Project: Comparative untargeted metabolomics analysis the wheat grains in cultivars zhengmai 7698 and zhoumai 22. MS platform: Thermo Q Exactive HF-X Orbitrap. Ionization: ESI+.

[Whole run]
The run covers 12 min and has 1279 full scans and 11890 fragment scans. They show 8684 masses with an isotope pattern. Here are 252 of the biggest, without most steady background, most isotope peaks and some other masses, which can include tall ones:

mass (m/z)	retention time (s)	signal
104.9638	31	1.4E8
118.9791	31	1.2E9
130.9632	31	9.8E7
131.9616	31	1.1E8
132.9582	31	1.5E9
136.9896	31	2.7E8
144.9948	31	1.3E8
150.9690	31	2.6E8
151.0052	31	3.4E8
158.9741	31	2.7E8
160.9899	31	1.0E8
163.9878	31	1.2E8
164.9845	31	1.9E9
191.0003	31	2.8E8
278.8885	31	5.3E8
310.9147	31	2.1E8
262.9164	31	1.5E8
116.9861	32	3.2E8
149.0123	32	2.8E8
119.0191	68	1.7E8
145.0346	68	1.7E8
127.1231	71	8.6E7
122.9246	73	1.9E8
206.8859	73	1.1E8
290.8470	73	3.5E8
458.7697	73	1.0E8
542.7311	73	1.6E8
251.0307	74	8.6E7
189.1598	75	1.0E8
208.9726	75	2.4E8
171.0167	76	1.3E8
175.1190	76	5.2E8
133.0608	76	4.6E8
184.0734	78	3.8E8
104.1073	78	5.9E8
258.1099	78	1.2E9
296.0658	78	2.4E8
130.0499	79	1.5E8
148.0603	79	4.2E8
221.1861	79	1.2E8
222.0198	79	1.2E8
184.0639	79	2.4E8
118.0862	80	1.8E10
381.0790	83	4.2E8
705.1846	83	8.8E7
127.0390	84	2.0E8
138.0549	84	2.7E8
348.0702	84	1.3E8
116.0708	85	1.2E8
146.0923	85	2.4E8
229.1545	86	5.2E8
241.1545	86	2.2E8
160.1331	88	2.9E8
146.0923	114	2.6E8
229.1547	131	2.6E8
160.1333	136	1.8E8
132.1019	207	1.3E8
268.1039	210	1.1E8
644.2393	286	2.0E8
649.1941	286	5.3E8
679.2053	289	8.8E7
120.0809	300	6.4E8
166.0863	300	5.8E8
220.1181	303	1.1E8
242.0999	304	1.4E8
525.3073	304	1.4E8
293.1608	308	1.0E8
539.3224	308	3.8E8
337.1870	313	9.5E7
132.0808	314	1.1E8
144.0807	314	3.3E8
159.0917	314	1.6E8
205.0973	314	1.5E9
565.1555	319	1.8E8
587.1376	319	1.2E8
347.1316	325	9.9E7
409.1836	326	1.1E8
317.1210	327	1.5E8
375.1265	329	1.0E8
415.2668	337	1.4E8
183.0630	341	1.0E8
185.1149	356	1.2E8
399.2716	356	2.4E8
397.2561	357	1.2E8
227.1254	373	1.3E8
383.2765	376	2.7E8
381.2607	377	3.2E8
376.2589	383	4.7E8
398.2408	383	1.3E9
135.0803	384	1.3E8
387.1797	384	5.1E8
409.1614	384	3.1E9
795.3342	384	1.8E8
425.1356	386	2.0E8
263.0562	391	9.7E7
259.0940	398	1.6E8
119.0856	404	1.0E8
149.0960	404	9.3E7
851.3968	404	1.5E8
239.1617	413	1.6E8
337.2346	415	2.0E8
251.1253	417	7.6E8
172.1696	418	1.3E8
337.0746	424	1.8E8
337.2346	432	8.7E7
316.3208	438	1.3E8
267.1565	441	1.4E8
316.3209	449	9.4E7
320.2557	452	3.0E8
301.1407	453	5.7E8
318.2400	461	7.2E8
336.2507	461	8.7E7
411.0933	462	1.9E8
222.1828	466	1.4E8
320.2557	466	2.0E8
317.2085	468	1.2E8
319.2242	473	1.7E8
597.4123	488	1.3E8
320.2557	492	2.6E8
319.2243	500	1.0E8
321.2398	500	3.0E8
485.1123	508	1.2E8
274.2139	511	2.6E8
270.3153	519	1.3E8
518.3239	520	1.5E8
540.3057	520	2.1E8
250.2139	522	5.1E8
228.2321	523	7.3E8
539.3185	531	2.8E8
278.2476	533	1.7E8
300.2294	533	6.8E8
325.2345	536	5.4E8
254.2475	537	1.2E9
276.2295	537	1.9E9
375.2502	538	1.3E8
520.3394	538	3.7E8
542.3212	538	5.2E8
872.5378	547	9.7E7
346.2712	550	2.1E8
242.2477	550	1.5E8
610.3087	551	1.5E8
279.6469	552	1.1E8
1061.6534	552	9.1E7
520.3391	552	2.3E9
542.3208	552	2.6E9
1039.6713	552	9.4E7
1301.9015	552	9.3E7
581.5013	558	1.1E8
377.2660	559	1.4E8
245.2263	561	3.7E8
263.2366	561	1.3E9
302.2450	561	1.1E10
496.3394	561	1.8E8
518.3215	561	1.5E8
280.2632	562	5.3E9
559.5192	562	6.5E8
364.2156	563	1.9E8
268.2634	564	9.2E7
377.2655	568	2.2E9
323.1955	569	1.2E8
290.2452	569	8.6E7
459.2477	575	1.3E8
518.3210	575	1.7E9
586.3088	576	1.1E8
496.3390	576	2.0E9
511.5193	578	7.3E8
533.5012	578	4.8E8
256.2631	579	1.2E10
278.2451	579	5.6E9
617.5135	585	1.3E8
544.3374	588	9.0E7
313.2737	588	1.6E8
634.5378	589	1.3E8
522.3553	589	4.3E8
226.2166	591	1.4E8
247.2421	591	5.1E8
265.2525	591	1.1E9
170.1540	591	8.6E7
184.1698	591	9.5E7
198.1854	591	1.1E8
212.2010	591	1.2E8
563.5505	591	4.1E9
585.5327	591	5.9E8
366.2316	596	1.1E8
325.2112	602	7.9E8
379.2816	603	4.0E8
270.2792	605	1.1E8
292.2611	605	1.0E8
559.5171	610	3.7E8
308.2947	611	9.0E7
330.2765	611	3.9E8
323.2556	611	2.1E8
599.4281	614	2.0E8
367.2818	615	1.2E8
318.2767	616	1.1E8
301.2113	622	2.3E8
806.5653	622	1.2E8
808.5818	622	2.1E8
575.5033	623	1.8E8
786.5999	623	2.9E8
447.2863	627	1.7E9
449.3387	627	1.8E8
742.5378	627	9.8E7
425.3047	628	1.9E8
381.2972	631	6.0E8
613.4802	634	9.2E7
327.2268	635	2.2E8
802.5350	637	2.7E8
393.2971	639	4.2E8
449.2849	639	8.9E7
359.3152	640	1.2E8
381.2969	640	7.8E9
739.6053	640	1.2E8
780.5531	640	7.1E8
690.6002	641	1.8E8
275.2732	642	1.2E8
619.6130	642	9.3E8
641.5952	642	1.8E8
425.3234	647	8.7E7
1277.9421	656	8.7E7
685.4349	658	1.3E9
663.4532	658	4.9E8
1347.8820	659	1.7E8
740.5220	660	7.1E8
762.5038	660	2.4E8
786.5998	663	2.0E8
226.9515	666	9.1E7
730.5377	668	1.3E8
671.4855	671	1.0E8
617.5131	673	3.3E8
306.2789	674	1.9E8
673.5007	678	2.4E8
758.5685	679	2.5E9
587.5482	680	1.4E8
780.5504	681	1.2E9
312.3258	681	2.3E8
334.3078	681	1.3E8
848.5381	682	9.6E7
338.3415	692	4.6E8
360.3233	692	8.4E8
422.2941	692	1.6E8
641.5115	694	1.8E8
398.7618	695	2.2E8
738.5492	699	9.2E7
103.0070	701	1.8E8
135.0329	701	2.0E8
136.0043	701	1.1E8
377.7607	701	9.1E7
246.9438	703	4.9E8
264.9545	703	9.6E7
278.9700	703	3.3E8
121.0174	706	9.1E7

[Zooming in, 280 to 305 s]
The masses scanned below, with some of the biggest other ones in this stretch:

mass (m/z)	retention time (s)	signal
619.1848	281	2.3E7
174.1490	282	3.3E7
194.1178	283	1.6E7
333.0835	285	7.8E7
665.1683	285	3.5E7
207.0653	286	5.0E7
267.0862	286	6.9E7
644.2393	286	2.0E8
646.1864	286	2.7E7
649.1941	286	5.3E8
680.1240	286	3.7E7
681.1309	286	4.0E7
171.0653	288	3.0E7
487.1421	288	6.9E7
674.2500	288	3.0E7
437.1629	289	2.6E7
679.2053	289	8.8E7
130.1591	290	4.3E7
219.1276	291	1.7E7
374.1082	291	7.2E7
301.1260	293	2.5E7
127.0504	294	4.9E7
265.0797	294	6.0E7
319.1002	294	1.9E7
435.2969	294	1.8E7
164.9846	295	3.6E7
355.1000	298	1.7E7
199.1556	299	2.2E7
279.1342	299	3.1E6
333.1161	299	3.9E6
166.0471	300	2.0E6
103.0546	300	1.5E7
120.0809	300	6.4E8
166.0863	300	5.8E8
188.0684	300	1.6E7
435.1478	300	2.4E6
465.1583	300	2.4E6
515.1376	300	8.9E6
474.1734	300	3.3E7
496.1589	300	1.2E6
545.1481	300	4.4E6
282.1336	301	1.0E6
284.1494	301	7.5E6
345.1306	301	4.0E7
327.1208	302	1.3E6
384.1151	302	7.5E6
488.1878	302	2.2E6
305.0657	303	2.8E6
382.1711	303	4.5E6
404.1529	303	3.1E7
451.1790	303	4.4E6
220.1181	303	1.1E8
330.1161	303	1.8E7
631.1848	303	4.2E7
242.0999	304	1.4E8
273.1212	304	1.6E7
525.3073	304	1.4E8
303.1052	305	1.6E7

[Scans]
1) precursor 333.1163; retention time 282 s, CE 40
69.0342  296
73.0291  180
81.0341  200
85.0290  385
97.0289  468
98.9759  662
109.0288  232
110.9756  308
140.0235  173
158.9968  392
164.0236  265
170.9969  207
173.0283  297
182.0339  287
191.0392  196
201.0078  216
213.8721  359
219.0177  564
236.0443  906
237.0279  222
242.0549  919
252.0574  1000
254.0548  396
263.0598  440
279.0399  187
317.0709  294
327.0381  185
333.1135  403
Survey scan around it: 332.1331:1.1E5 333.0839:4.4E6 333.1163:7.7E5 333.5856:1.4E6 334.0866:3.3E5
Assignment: Low-mass fragments fit 109.0288 C6H5O2+, 97.0289 C5H5O2+, 85.0290 C4H5O2+, 81.0341 C5H5O+, 73.0291 C3H5O2+, 69.0342 C4H5O+. Formula: undetermined. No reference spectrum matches. The spectrum may be mixed.

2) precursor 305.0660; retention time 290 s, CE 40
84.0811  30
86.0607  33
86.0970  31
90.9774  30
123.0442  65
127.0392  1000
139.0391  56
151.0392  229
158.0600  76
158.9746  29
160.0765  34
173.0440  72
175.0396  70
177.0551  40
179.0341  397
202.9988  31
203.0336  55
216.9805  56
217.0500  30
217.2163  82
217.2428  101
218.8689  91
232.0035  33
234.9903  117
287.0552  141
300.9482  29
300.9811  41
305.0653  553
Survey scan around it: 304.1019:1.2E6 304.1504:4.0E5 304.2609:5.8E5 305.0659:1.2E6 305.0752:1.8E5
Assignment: Likely formula C15H12O7 ([M+H]+, ion C15H13O7+). (p = 0.94).
Annotated peaks:
  305.0653: C15H13O7+ (precursor)
  287.0552: C15H11O6+ (loss of H2O)
  203.0336: C11H7O4+
  179.0341: C9H7O4+
  177.0551: C10H9O3+
  175.0396: C10H7O3+
  173.0440: C7H9O5+
  151.0392: C8H7O3+
  139.0391: C7H7O3+
  127.0392: C6H7O3+
  123.0442: C7H7O2+
Possible structures for C15H12O7 [M+H]+ (probability):
  O=C1c2c(O)cc(O)cc2OC(c2c(O)cccc2O)C1O, p=0.07
  OC1=Cc2c(O)cc(O)cc2OC1(O)c1ccc(O)c(O)c1, p=0.06
  Oc1cc(O)c2c(c1)OC1c3c(O)cc(O)cc3OC2C1O (in silico), p=0.04
  O=C1c2c(O)cc(O)cc2OCC1c1c(O)cc(O)cc1O (in silico), p=0.03
  something else, p=0.80

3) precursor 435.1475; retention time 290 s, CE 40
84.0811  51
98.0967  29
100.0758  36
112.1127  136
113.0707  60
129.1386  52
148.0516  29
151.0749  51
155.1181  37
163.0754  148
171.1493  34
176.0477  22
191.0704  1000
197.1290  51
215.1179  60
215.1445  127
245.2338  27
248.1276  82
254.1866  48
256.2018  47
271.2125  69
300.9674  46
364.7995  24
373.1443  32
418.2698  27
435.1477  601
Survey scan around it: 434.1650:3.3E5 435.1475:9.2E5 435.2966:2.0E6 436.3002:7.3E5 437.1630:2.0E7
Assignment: Low-mass fragments fit 129.1386 C7H17N2+, 113.0707 C5H9N2O+, 112.1127 C7H14N+, 84.0811 C5H10N+. Formula: undetermined. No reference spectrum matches. The spectrum may be mixed.

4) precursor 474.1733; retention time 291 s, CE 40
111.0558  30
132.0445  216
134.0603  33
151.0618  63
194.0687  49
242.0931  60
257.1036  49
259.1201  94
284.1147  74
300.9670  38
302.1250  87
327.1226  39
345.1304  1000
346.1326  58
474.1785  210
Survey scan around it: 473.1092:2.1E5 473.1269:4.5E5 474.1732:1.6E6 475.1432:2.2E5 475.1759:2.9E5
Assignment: Likely Folinic acid, Nc1nc(=O)c2c([nH]1)NCC(CNc1ccc(C(=O)NC(CCC(=O)O)C(=O)O)cc1)N2C=O (C20H23N7O7, [M+H]+). (p = 0.71).
Annotated peaks:
  474.1785: C20H24N7O7+ (precursor)
  345.1304: C15H17N6O4+
  259.1201: C13H15N4O2+
  242.0931: C13H12N3O2+
  151.0618: C6H7N4O+
  132.0445: C8H6NO+
Possible structures for C20H23N7O7 [M+H]+ (probability):
  Folinic acid, Nc1nc(=O)c2c([nH]1)NCC(CNc1ccc(C(=O)NC(CCC(=O)O)C(=O)O)cc1)N2C=O, p=0.71
  something else, p=0.29

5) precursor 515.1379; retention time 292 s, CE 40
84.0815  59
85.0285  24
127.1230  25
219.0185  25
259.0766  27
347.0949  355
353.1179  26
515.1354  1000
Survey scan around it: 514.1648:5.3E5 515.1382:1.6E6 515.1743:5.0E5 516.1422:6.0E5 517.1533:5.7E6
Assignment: Low-mass fragments fit 127.1230 C7H15N2+, 85.0285 C4H5O2+, 84.0815 C5H10N+. Formula: undetermined. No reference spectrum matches.

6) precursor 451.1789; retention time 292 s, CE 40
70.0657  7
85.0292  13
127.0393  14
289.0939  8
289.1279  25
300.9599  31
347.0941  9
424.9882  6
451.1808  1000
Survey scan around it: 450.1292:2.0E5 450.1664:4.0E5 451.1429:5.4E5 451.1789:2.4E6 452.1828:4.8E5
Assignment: Losses from the precursor: C6H10O5 to 289.1279. Low-mass fragments fit 127.0393 C6H7O3+, 85.0292 C4H5O2+, 70.0657 C4H8N+. Formula: undetermined. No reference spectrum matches.

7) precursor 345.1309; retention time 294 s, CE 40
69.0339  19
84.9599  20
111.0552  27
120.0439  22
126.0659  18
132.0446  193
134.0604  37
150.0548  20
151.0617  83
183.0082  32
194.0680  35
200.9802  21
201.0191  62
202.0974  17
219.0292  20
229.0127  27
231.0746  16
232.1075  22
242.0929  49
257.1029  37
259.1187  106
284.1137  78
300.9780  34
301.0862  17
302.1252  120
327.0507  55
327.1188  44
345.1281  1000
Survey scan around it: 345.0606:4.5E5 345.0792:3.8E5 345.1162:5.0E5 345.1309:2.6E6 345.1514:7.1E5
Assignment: Appears at about the same time as scan 4, whose fragments include this mass, so it may be a piece formed before the scan. Without that clue: Losses from the precursor: HNCO to 302.1252. Low-mass fragments fit 151.0617 C6H7N4O+, 126.0659 C5H8N3O+, 111.0552 C5H7N2O+, 69.0339 C4H5O+. Formula candidates: C15H17N6O4+, score 0.48. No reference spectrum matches.

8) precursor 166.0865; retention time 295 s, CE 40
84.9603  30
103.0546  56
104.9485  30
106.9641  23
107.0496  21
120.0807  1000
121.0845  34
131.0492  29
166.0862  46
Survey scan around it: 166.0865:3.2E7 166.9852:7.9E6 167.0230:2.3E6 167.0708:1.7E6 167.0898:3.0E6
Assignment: Ion formula C9H12NO2+; adduct and structure open. (p = 1.00). Class: Carboxylic acids and derivatives.
Annotated peaks:
  166.0862: C9H12NO2+ (precursor)
  120.0807: C8H10N+ (loss of CH2O2)
  103.0546: C8H7+ (loss of CH5NO2)

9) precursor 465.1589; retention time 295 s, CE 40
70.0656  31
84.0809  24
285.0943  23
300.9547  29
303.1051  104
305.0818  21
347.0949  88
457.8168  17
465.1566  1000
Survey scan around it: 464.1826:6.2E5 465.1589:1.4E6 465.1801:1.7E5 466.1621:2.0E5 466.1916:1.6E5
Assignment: Low-mass fragments fit 84.0809 C5H10N+, 70.0656 C4H8N+. Formula candidates: C24H25N4O4S+, score 0.34. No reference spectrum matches.

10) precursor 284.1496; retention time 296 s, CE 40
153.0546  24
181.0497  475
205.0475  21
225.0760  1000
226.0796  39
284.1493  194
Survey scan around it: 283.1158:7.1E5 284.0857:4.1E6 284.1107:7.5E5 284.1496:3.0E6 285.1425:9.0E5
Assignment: Likely formula C14H22NO5 ([M]+, ion C14H22NO5+). (p = 0.97). Class: Benzene and substituted derivatives.
Annotated peaks:
  284.1493: C14H22NO5+ (precursor)
  225.0760: C11H13O5+ (loss of C3H9N)
  181.0497: C9H9O4+
Possible structures for C14H22NO5 [M]+ (probability):
  COc1cc(C(=O)OCC[N+](C)(C)C)cc(OC)c1O (in silico), p=0.15
  something else, p=0.85

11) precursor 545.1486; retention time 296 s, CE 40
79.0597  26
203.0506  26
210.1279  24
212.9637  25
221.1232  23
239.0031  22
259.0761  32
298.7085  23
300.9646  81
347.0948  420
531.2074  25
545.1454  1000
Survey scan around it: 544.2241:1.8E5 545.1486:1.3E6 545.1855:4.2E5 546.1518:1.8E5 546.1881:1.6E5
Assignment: Formula candidates: C18H29N2O17+, score 0.17. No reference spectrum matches.

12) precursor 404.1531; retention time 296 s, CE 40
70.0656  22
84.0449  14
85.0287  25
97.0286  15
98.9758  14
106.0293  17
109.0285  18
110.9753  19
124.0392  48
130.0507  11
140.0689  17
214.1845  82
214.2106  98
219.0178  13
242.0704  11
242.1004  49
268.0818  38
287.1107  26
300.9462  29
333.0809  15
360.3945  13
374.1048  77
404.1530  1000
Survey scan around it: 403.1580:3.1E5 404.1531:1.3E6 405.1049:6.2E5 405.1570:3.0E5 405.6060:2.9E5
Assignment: Ion formula C15H27NNaO10+; adduct and structure open. This scan alone may not settle the call.

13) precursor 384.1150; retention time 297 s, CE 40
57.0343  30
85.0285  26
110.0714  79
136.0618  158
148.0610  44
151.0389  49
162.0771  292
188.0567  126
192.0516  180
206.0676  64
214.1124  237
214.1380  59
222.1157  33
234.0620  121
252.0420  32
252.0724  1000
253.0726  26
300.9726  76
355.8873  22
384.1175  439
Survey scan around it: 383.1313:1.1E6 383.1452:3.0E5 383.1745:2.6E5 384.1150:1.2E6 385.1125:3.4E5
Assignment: [M+H]+ of S-N6-succinyladenosine (C14H17N5O8); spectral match. O=C(O)CC(Nc1ncnc2c1ncn2C1OC(CO)C(O)C1O)C(=O)O. (Purine nucleosides).
Annotated peaks:
  384.1175: C14H18N5O8+ (precursor)
  253.0726: C13H9N4O2+
  206.0676: C8H8N5O2+
  148.0610: C5H10NO4+
  85.0285: C4H5O2+
  57.0343: C3H5O+

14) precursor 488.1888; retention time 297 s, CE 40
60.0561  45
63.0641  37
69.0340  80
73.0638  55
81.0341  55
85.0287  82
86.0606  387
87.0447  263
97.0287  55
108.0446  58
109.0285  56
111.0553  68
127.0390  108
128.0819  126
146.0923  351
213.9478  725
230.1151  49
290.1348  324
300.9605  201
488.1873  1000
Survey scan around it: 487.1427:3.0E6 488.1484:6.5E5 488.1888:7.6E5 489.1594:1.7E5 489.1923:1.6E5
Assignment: Likely formula C20H29N3O11 ([M+H]+, ion C20H30N3O11+). (p = 0.92).
Annotated peaks:
  488.1873: C20H30N3O11+ (precursor)
  290.1348: C11H20N3O6+
  146.0923: C5H12N3O2+
  128.0819: C5H10N3O+
  127.0390: C6H7O3+
  111.0553: C5H7N2O+
  109.0285: C6H5O2+
  108.0446: C6H6NO+
  97.0287: C5H5O2+
  87.0447: C4H7O2+
  86.0606: C4H8NO+
  85.0287: C4H5O2+
  81.0341: C5H5O+
  69.0340: C4H5O+
Possible structures for C20H29N3O11 [M+H]+ (probability):
  COc1cc(C(=O)O)cc(OC)c1OC1OC(COC(=O)CCCN=C(N)N)C(O)C(O)C1O (in silico), p=0.21
  something else, p=0.79

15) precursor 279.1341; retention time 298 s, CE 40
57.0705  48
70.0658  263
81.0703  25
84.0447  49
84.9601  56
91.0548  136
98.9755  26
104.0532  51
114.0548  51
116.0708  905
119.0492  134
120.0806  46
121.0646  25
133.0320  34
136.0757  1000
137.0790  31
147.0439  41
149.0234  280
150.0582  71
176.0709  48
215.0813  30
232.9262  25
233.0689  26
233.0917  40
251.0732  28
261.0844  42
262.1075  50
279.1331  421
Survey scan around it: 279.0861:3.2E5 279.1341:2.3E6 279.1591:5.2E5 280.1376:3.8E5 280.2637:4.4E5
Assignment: Level 3: C14H18N2O4 | [M+H]+ | tyrosyl-proline or isomer | NC(Cc1ccc(O)cc1)C(=O)N1CCCC1C(=O)O. Belongs to Carboxylic acids and derivatives.
Annotated peaks:
  279.1331: C14H19N2O4+ (precursor)
  262.1075: C14H16NO4+ (loss of NH3)
  149.0234: C8H5O3+
  147.0439: C9H7O2+
  136.0757: C8H10NO+
  119.0492: C8H7O+
  116.0708: C5H10NO2+
  114.0548: C5H8NO2+
  91.0548: C7H7+
  70.0658: C4H8N+

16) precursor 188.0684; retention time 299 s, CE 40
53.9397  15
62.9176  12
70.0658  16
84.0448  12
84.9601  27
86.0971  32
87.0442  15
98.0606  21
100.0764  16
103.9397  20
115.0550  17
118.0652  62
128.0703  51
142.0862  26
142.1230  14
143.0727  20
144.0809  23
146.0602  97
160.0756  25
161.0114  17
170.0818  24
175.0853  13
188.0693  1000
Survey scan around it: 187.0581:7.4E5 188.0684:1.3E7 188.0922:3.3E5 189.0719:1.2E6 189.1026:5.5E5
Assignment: Likely Phenylalanine, NC(Cc1ccccc1)C(=O)O (C9H11NO2, [M+Na]+). (p = 0.89). Class: Carboxylic acids and derivatives. This ion alone may not settle the call.
Annotated peaks:
  188.0693: C9H11NNaO2+ (precursor)
  146.0602: C9H8NO+
  128.0703: C6H10NO2+ (loss of C3HNa)
  118.0652: C8H8N+ (loss of CH3NaO2)
  115.0550: C9H7+
  100.0764: C5H10NO+ (loss of C4HNaO)
  98.0606: C5H8NO+ (loss of C4H3NaO)
  87.0442: C4H7O2+
  84.0448: C4H6NO+
  70.0658: C4H8N+

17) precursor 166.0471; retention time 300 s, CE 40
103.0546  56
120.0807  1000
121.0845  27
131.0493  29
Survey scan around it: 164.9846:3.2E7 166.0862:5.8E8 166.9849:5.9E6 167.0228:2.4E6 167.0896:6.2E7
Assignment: Formula: undetermined. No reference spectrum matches. The spectrum may be mixed.

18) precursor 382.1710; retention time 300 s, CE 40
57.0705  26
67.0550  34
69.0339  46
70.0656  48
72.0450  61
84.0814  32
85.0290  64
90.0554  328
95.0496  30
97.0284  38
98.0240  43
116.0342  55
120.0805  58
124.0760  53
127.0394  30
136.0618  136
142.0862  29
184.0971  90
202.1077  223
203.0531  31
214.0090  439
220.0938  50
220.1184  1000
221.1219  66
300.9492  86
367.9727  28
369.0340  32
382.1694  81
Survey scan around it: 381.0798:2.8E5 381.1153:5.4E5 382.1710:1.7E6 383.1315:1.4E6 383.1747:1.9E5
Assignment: [M+H]+ of C15H27NO10; a weak lead is CC(C)(COC1OC(CO)C(O)C(O)C1O)C(O)C(=O)NCCC(=O)O or something close to it. (p = 0.65). Class: Fatty Acyls.
Annotated peaks:
  382.1694: C15H28NO10+ (precursor)
  220.1184: C9H18NO5+
  202.1077: C9H16NO4+
  184.0971: C9H14NO3+
  136.0618: C4H10NO4+
  124.0760: C7H10NO+
  120.0805: C8H10N+
  116.0342: C4H6NO3+
  98.0240: C4H4NO2+
  90.0554: C3H8NO2+
  85.0290: C4H5O2+
  72.0450: C3H6NO+
  70.0656: C4H8N+
  69.0339: C4H5O+
Possible structures for C15H27NO10 [M+H]+ (probability):
  CC(C)(COC1OC(CO)C(O)C(O)C1O)C(O)C(=O)NCCC(=O)O, p=0.10
  something else, p=0.90

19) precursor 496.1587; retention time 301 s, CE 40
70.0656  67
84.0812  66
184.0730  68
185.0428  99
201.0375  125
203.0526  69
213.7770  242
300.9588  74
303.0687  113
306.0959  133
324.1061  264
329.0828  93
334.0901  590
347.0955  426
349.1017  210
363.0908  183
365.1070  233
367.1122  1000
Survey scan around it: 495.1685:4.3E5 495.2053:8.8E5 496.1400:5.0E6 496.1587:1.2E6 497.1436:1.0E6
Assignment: Low-mass fragments fit 84.0812 C5H10N+, 70.0656 C4H8N+. Formula: undetermined. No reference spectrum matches. The spectrum may be mixed.

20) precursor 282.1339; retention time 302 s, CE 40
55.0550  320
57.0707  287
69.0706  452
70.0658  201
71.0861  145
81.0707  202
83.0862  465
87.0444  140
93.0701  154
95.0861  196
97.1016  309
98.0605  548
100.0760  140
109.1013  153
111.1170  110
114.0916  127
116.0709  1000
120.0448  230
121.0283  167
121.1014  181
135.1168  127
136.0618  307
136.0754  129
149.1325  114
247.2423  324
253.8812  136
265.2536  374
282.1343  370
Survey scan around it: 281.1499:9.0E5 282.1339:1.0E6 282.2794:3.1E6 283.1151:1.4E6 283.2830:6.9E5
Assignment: Best ion formula, uncertain: C14H20NO5+. (p = 0.78) The spectrum may be mixed.
Annotated peaks:
  282.1343: C14H20NO5+ (precursor)
  149.1325: C11H17+
  136.0754: C8H10NO+
  136.0618: C4H10NO4+
  135.1168: C10H15+
  121.1014: C9H13+
  121.0283: C7H5O2+
  120.0448: C7H6NO+
  116.0709: C5H10NO2+
  114.0916: C6H12NO+
  111.1170: C8H15+
  109.1013: C8H13+
  100.0760: C5H10NO+
  98.0605: C5H8NO+
  97.1016: C7H13+
  95.0861: C7H11+
  93.0701: C7H9+
  87.0444: C4H7O2+
  83.0862: C6H11+
  81.0707: C6H9+
  71.0861: C5H11+
  70.0658: C4H8N+
  69.0706: C5H9+
  57.0707: C4H9+
  55.0550: C4H7+

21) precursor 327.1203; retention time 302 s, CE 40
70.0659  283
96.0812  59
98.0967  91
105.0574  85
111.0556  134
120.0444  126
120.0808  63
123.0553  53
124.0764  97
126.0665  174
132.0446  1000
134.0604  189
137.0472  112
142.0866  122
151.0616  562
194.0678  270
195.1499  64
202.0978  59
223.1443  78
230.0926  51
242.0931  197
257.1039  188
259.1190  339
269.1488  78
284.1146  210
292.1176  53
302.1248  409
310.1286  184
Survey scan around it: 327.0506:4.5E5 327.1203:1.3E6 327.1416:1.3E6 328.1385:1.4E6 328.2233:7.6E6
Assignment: Low-mass fragments fit 142.0866 C7H12NO2+, 126.0665 C5H8N3O+, 124.0764 C7H10NO+, 120.0808 C8H10N+, 111.0556 C5H7N2O+, 98.0967 C6H12N+, 96.0812 C6H10N+, 70.0659 C4H8N+. Formula: undetermined. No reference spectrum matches. The spectrum may be mixed.

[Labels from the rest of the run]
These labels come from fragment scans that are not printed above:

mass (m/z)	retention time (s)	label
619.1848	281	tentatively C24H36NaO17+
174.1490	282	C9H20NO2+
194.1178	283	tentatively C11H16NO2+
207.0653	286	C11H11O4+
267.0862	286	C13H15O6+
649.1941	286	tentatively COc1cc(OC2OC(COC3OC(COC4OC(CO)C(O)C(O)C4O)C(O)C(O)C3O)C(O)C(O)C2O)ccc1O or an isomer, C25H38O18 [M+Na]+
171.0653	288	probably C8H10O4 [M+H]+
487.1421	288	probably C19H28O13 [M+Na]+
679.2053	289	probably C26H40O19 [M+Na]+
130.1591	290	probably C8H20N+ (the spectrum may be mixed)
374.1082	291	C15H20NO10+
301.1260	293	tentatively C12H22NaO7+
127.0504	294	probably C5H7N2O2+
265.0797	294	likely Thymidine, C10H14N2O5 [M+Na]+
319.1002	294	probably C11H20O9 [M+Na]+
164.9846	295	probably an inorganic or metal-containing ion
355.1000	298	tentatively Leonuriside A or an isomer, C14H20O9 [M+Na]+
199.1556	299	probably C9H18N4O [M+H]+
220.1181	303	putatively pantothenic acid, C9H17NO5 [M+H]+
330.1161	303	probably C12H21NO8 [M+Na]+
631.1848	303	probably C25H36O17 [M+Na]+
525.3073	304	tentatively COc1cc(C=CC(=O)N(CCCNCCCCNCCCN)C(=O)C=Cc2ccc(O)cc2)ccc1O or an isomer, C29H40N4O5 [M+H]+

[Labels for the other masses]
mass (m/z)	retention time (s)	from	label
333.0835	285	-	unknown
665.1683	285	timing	probably [M+K]+ of the molecule that gives 649.1941 (C25H38O18)
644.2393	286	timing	probably [M+NH4]+ of the molecule that gives 649.1941 (C25H38O18)
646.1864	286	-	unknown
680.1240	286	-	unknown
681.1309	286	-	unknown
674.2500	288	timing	probably [M+NH4]+ of the molecule that gives 679.2053 (C26H40O19)
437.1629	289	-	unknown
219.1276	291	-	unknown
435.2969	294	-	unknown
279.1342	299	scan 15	tentatively tyrosyl-proline or an isomer, C14H18N2O4 [M+H]+
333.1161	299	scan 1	unknown
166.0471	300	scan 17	unknown
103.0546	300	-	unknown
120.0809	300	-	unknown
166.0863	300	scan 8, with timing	probably [M+H]+ of the molecule that gives 188.0684 (likely Phenylalanine)
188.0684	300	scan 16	likely Phenylalanine, C9H11NO2 [M+Na]+
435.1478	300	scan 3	unknown
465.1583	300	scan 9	unknown
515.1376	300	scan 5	unknown
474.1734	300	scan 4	likely Folinic acid, C20H23N7O7 [M+H]+
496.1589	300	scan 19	unknown
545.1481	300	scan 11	unknown
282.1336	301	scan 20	tentatively C14H20NO5+ (the spectrum may be mixed)
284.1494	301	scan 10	probably C14H22NO5 [M]+
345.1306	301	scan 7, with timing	probably an in-source fragment of the molecule that gives 474.1734 (likely Folinic acid)
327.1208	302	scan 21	unknown
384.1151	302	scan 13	putatively S-N6-succinyladenosine, C14H17N5O8 [M+H]+
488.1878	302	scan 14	probably C20H29N3O11 [M+H]+
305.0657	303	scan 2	probably C15H12O7 [M+H]+
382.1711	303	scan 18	tentatively CC(C)(COC1OC(CO)C(O)C(O)C1O)C(O)C(=O)NCCC(=O)O or an isomer, C15H27NO10 [M+H]+
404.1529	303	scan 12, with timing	probably [M+Na]+ of the molecule that gives 382.1711 (C15H27NO10)
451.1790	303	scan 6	unknown
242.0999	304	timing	probably [M+Na]+ of the molecule that gives 220.1181 (putatively pantothenic acid)
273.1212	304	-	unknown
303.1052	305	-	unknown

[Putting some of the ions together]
- At 286 s, 3 masses probably come from one molecule, tentatively COc1cc(OC2OC(COC3OC(COC4OC(CO)C(O)C(O)C4O)C(O)C(O)C3O)C(O)C(O)C2O)ccc1O or an isomer (C25H38O18): 649.1941 [M+Na]+, 644.2393 [M+NH4]+ and 665.1683 [M+K]+.
- At 289 s, 2 masses probably come from one molecule, C26H40O19: 679.2053 [M+Na]+ and 674.2500 [M+NH4]+.
- At 300 s, 2 masses probably come from one molecule, likely Phenylalanine (C9H11NO2): 188.0684 [M+Na]+ and 166.0863 [M+H]+.
- At 300 s, 2 masses probably come from one molecule, likely Folinic acid (C20H23N7O7): 474.1734 [M+H]+ and 345.1306 fragment.
- At 303 s, 2 masses probably come from one molecule, tentatively CC(C)(COC1OC(CO)C(O)C(O)C1O)C(O)C(=O)NCCC(=O)O or an isomer (C15H27NO10): 382.1711 [M+H]+ and 404.1529 [M+Na]+.
- At 303 s, 2 masses probably come from one molecule, putatively pantothenic acid (C9H17NO5): 220.1181 [M+H]+ and 242.0999 [M+Na]+.